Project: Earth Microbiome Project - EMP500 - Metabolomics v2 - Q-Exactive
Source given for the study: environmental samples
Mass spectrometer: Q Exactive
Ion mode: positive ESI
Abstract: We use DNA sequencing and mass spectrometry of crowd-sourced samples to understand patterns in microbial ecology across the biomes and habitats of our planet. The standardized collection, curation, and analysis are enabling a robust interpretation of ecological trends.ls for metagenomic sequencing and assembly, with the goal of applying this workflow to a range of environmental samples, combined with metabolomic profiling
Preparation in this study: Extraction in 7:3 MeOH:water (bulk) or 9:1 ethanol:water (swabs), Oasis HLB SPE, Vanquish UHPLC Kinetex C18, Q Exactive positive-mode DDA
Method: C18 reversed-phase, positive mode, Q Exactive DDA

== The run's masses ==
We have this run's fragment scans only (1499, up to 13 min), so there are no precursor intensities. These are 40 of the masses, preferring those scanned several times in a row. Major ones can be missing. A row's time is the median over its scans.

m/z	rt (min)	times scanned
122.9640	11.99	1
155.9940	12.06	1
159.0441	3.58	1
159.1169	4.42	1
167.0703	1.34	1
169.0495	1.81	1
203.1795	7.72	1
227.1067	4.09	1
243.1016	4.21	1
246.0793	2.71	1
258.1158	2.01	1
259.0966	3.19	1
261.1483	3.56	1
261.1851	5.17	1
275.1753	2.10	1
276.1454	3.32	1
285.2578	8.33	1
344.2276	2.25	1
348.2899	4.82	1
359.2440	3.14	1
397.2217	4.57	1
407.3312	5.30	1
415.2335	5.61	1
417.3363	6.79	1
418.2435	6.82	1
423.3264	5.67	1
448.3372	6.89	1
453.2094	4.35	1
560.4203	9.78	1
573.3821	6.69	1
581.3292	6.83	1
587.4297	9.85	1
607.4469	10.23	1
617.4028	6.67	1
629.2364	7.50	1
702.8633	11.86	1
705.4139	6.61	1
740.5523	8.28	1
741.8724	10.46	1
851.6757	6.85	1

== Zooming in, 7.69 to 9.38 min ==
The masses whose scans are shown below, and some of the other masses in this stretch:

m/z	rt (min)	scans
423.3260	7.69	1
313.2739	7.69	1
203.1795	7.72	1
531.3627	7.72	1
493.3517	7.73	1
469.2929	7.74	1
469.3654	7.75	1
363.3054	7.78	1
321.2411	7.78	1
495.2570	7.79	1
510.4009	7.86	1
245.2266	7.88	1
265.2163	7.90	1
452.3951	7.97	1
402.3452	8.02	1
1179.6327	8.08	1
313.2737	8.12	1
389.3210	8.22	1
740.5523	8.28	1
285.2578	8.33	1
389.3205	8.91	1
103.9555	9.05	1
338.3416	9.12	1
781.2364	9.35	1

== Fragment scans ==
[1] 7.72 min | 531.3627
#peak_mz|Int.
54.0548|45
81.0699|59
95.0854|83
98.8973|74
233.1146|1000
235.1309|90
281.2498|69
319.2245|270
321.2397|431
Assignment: Fragments with one fitting formula: 95.0854 C7H11+, 81.0699 C6H9+. No confident formula. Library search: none.

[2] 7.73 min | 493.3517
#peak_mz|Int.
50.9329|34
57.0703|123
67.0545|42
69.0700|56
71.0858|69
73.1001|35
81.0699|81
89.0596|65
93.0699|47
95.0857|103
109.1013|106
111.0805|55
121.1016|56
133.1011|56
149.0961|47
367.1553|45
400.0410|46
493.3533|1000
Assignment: The ion is C29H49O6+. A better scan would help confirm this.

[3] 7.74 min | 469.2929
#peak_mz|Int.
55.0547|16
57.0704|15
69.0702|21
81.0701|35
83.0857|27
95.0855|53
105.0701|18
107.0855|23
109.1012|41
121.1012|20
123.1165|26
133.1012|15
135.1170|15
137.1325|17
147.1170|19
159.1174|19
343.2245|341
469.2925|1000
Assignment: Fragments with one fitting formula: 123.1165 C9H15+, 109.1012 C8H13+, 95.0855 C7H11+, 83.0857 C6H11+, 81.0701 C6H9+. Tentative formulas, best first: C22H46O8P+, score 0.73. If right, neutral C22H45O8P, [M+H]+. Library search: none.

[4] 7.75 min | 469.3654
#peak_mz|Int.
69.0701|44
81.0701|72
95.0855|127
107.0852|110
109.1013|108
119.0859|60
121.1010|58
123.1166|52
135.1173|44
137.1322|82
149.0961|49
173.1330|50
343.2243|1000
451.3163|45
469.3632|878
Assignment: Best ion formula, uncertain: C29H50NaO3+.
Possible structures for C29H50O3 [M+Na]+ (probability):
13% Tocopherylquinone, CC1=C(C)C(=O)C(CCC(C)(O)CCCC(C)CCCC(C)CCCC(C)C)=C(C)C1=O
87% not listed

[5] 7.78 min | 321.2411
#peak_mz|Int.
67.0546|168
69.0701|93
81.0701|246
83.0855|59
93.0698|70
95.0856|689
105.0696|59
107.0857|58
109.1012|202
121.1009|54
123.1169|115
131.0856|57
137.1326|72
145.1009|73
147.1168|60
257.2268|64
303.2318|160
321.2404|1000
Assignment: Best ion formula, uncertain: C20H33O3+. A better scan would help confirm this.

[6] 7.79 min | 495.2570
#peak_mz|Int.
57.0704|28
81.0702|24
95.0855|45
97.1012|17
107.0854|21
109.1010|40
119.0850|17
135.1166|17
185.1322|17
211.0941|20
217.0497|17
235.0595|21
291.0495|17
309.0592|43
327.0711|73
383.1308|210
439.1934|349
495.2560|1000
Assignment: Precursor loses C4H8 to 439.1934. Ion C24H40NaO9+, likely [M+Na]+ of C24H40O9; structure open. This ion alone may not settle the call.

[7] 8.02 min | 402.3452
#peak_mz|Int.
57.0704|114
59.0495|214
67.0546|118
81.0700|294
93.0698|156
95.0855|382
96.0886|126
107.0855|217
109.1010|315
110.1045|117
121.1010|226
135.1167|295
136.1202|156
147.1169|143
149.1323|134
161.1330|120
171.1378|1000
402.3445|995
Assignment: Ion C27H45O2+, likely [M+H]+ of C27H44O2; structure open. What was isolated is the M+1 isotope of that ion.

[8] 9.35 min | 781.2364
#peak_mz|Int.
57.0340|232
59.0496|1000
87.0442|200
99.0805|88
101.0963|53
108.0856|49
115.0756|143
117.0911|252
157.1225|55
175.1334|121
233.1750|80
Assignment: Fragments with one fitting formula: 117.0911 C6H13O2+, 115.0756 C6H11O2+, 99.0805 C6H11O+, 87.0442 C4H7O2+, 59.0496 C3H7O+. No confident formula. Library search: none.

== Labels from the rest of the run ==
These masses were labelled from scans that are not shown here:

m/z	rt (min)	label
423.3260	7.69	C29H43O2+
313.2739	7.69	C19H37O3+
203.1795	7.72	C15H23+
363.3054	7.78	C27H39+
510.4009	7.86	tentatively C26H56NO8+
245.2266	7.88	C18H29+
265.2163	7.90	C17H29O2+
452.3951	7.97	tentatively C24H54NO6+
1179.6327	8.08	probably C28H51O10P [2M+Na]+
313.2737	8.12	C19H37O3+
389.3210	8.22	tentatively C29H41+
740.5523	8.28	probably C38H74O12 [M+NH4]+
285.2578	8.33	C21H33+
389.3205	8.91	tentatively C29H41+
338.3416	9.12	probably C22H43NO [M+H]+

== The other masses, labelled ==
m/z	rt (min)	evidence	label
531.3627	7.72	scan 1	unknown
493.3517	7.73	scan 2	probably C29H49O6+
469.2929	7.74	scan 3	unknown
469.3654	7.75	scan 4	tentatively C29H50NaO3+
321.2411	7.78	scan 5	tentatively C20H33O3+
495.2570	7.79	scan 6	probably C24H40O9 [M+Na]+
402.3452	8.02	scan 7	perhaps an isotope peak of C27H45O2+
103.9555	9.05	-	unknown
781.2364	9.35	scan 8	unknown